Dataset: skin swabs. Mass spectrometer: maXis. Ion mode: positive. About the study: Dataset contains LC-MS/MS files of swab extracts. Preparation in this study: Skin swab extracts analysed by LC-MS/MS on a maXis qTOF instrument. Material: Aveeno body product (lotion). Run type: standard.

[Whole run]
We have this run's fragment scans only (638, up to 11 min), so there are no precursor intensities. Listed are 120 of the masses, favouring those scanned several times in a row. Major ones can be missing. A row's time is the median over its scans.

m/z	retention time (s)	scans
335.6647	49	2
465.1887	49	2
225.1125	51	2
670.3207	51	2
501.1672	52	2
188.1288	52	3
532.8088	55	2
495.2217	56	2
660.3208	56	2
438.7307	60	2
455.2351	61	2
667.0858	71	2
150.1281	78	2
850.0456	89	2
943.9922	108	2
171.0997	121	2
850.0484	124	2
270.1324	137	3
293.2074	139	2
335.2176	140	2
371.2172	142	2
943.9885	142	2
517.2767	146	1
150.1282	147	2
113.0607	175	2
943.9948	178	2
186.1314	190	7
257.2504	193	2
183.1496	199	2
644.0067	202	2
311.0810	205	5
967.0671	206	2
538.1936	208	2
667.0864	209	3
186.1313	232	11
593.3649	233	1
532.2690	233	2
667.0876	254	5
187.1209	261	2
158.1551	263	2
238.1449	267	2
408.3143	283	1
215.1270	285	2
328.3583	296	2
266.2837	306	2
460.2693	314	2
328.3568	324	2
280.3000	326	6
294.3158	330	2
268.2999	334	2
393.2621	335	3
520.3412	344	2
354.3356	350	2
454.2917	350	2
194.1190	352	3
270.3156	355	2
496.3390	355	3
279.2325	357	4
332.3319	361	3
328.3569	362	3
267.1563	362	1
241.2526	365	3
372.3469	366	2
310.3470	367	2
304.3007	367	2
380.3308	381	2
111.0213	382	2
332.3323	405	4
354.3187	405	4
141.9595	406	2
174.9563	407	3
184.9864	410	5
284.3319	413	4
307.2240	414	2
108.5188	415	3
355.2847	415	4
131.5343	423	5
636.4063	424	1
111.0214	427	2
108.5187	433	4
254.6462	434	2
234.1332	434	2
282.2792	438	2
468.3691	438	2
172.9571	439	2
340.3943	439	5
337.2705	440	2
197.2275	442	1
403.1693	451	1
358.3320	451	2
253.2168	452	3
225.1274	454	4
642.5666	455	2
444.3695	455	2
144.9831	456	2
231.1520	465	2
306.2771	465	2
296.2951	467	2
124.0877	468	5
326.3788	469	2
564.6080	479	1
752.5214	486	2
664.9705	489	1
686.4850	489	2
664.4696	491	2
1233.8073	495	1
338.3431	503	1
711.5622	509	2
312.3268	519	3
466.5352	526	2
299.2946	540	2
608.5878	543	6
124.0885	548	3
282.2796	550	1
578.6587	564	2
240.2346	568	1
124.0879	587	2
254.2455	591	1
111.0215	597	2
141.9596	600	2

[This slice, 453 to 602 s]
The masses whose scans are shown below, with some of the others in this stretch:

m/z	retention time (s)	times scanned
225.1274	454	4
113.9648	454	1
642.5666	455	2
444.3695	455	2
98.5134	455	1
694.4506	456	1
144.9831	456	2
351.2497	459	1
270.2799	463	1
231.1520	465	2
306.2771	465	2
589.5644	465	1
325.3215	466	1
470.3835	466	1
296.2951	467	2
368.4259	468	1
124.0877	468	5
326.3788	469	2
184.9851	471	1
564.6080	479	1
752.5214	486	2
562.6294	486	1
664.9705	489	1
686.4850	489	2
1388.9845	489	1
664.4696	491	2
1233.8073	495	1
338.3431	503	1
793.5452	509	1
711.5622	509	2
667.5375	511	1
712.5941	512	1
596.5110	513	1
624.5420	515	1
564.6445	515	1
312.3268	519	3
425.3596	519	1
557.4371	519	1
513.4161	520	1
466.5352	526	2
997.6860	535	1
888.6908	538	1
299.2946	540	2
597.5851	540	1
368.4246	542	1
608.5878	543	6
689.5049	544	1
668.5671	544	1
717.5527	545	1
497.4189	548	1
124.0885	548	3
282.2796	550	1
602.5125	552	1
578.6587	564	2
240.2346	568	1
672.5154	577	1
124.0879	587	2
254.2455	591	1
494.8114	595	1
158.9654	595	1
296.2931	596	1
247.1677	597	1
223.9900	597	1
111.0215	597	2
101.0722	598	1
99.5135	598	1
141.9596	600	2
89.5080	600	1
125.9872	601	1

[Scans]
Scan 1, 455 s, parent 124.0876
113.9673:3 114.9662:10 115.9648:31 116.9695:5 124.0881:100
Ion formula probably C6H10N3+. A better scan would help confirm this.

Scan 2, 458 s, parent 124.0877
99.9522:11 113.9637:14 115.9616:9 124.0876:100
Ion formula probably C6H10N3+.

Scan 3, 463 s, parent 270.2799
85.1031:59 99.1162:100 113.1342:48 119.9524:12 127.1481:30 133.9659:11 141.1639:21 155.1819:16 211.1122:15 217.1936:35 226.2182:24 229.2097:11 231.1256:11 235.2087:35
Ion formula probably C17H36NO+. Confidence 0.64.
Annotated peaks:
226.2182 = C14H28NO+ (loss of C3H8)
141.1639 = C10H21+
127.1481 = C9H19+
113.1342 = C8H17+
99.1162 = C7H15+

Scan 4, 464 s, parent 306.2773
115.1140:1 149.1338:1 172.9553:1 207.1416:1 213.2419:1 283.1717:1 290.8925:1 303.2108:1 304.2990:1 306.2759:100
Ion formula probably C18H37NNaO+. This ion alone may not settle the call.

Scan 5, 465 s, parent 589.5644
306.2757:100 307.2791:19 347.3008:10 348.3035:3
Composition C36H74N2NaO2+; not identified further. Confidence 0.94.
Annotated peaks:
347.3008 = C20H40N2NaO+

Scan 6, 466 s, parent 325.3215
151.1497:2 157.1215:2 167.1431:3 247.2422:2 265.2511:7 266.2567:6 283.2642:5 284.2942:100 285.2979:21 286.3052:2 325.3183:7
Ion formula probably C20H41N2O+. This ion alone may not settle the call. Confidence 0.56.
Annotated peaks:
325.3183 = C20H41N2O+ (precursor)
284.2942 = C18H38NO+ (loss of C2H3N)
265.2511 = C18H33O+ (loss of C2H8N2)

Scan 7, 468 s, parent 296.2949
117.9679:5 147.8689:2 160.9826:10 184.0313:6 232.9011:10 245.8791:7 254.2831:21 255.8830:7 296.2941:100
Ion formula probably C19H38NO+.

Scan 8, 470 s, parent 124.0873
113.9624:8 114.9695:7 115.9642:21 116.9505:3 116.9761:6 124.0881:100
Ion formula probably C6H10N3+. A better scan would help confirm this.

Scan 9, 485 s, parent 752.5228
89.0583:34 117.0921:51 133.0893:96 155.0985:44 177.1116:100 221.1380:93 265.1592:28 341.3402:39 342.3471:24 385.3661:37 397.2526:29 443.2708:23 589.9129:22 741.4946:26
Fragments with one fitting formula: 89.0583 C4H9O2+.

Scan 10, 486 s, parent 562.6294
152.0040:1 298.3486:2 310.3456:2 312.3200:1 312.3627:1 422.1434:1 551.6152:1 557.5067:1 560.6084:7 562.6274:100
Ion formula probably C39H80N+.

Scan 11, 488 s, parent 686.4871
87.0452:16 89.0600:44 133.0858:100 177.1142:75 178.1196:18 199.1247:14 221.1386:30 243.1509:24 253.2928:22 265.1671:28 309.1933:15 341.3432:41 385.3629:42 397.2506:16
Fragments with one fitting formula: 89.0600 C4H9O2+, 87.0452 C4H7O2+.

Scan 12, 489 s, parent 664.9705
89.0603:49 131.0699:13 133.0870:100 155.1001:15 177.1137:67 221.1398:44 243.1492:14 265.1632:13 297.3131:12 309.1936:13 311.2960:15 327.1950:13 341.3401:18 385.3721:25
Fragments with one fitting formula: 89.0603 C4H9O2+.

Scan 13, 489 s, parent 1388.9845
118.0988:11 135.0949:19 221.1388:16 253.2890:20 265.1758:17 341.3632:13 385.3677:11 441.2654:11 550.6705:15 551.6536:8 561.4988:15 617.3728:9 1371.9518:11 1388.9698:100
Mass differences fit NH3 to 1371.9518. Fragments with one fitting formula: 118.0988 C4H12N3O+.

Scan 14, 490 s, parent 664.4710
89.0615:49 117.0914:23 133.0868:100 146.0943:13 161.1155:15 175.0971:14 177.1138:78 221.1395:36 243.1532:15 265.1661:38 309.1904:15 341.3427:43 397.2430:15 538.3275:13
Unknown.

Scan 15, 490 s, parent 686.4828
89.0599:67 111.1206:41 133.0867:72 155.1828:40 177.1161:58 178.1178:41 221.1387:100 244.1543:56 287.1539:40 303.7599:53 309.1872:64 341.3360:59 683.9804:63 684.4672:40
Fragments with one fitting formula: 89.0599 C4H9O2+.

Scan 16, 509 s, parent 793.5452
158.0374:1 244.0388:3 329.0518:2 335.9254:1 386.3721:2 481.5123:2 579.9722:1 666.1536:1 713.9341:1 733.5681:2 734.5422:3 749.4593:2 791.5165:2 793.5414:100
Ion formula probably C40H82KO12+. This ion alone may not settle the call.

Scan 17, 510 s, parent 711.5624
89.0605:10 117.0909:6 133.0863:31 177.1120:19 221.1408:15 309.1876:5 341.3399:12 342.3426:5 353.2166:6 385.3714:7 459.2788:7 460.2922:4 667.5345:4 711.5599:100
Ion C38H79O11+, likely [M+H]+ of C38H78O11; structure open. Confidence 0.79. Class: Organooxygen compounds.
Ranked candidates for C38H78O11 [M+H]+:
CCCCCCCCCCCCCCCCCCOCCOCCOCCOCCOCCOCCOCCOCCOCCOCCO 44%
none of these 56%
Annotated peaks:
711.5599 = C38H79O11+ (precursor)
667.5345 = C36H75O10+ (loss of C2H4O)
459.2788 = C20H43O11+
385.3714 = C24H49O3+
353.2166 = C16H33O8+
341.3399 = C22H45O2+
117.0909 = C6H13O2+

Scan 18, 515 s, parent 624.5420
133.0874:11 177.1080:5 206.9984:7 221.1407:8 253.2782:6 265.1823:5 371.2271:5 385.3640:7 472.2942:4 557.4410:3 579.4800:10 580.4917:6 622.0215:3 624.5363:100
Mass differences fit C2H7N to 579.4800.

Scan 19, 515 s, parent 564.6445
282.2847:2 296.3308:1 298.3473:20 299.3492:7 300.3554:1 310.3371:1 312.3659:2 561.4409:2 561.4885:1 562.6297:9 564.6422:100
Composition C39H82N+; not identified further. Confidence 0.99. Class: Organonitrogen compounds.
Ranked candidates:
dimethyl-nonadecyl-octadecylazanium, CCCCCCCCCCCCCCCCCCC[N+](C)(C)CCCCCCCCCCCCCCCCCC as [M]+ 6%
N-methyl-N-nonadecylnonadecan-1-amine, CCCCCCCCCCCCCCCCCCCN(C)CCCCCCCCCCCCCCCCCCC as [M+H]+ 5%
none of these 89%
Annotated peaks:
564.6422 = C39H82N+ (precursor)
298.3473 = C20H44N+

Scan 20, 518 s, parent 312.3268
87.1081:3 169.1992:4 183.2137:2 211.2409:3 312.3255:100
Ion formula probably C20H42NO+. A better scan would help confirm this.

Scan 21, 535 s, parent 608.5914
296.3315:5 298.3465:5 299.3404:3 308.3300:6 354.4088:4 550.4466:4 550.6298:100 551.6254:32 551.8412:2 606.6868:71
Likely inorganic or metal-containing ion. Confidence 0.80.

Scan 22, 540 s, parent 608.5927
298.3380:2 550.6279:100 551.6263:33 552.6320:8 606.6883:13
Likely inorganic or metal-containing ion. Confidence 0.80.

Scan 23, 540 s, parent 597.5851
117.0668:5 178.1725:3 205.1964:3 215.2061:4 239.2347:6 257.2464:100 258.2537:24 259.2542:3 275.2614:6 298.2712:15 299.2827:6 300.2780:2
Composition C38H77O4+; not identified further. Confidence 1.00. Class: Fatty Acyls.
Ranked candidates for C19H38O2 [2M+H]+:
Isopropyl palmitate, CCCCCCCCCCCCCCCC(=O)OC(C)C 22%
none of these 78%
Annotated peaks:
257.2464 = C16H33O2+
239.2347 = C16H31O+

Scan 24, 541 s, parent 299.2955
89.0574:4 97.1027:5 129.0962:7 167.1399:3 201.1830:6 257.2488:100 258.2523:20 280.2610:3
Ion C19H39O2+, likely [M+H]+ of C19H38O2; structure open. Confidence 0.96. Class: Fatty Acyls.
Ranked candidates for C19H38O2 [M+H]+:
Isopropyl palmitate, CCCCCCCCCCCCCCCC(=O)OC(C)C 52%
Propyl palmitate, CCCCCCCCCCCCCCCC(=O)OCCC 5%
none of these 43%
Annotated peaks:
257.2488 = C16H33O2+ (loss of C3H6)
201.1830 = C12H25O2+ (loss of C7H14)
97.1027 = C7H13+

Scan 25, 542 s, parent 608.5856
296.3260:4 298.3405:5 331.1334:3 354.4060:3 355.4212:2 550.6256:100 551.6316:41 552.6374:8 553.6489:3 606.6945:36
Likely inorganic or metal-containing ion. Confidence 0.80.

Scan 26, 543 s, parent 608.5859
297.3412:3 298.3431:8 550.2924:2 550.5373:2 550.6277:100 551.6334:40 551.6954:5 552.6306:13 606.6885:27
Likely inorganic or metal-containing ion. Confidence 0.80.

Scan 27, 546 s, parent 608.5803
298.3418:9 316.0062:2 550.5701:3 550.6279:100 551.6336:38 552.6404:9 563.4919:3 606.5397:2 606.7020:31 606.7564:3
Likely inorganic or metal-containing ion. Confidence 0.80.

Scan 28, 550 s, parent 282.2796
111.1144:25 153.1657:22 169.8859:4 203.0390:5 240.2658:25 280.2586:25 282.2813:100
Ion formula probably C18H36NO+.

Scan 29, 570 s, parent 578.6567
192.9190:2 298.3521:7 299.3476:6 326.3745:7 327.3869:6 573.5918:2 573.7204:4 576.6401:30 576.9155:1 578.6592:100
Ion formula probably C40H84N+.

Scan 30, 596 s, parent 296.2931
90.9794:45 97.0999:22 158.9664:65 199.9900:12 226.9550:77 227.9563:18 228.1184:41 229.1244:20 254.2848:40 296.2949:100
Mass differences fit C2H2O to 254.2848. Fragments with one fitting formula: 97.0999 C7H13+.

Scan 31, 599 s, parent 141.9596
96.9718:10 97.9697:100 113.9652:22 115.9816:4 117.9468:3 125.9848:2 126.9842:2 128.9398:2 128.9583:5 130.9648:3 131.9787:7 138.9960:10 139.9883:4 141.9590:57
Likely inorganic or metal-containing ion. Confidence 0.80.

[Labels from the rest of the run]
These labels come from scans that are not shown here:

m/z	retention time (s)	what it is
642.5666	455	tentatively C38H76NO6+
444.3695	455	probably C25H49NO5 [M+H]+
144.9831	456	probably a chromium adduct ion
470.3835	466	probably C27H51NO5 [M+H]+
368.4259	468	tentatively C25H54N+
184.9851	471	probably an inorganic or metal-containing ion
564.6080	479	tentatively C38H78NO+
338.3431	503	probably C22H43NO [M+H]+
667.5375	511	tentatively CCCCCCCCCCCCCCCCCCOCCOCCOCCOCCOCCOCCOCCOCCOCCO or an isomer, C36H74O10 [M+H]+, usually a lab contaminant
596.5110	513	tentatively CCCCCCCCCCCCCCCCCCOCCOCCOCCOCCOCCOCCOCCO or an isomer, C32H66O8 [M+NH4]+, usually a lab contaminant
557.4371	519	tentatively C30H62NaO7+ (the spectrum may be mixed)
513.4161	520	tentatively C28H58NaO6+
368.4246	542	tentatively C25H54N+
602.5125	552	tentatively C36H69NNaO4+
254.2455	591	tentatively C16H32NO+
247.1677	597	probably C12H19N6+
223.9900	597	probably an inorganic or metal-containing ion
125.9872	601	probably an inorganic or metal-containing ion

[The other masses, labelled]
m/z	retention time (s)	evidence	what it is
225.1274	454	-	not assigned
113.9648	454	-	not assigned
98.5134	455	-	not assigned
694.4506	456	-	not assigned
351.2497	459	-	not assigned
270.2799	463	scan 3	tentatively C17H36NO+
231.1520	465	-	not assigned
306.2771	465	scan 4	tentatively C18H37NNaO+
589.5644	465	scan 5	C36H74N2NaO2+
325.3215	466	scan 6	tentatively C20H41N2O+
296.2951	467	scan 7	tentatively C19H38NO+
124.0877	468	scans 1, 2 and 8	tentatively C6H10N3+
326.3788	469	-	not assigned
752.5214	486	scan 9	not assigned
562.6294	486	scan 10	tentatively C39H80N+
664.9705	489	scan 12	not assigned
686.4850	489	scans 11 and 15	not assigned
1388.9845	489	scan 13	not assigned
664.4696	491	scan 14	not assigned
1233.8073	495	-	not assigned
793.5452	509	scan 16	tentatively C40H82KO12+
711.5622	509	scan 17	probably C38H78O11 [M+H]+
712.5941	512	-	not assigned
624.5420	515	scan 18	not assigned
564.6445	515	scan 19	C39H82N+
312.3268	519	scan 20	tentatively C20H42NO+
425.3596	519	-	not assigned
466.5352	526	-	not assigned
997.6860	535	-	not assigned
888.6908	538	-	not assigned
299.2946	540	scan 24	probably C19H38O2 [M+H]+
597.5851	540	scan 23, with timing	probably [2M+H]+ of the molecule that gives 299.2946 (C19H38O2)
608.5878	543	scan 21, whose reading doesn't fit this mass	not assigned
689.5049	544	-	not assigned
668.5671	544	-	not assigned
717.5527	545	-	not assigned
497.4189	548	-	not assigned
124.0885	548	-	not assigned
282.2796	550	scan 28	tentatively C18H36NO+
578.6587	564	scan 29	tentatively C40H84N+
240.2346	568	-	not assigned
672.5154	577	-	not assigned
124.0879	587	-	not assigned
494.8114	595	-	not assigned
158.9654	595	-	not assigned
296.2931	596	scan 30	not assigned
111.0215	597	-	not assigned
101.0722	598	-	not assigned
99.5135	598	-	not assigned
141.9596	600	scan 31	probably an inorganic or metal-containing ion
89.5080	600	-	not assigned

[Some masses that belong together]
- At 540 s, 2 masses probably come from one molecule, C19H38O2: 299.2946 [M+H]+ and 597.5851 [2M+H]+.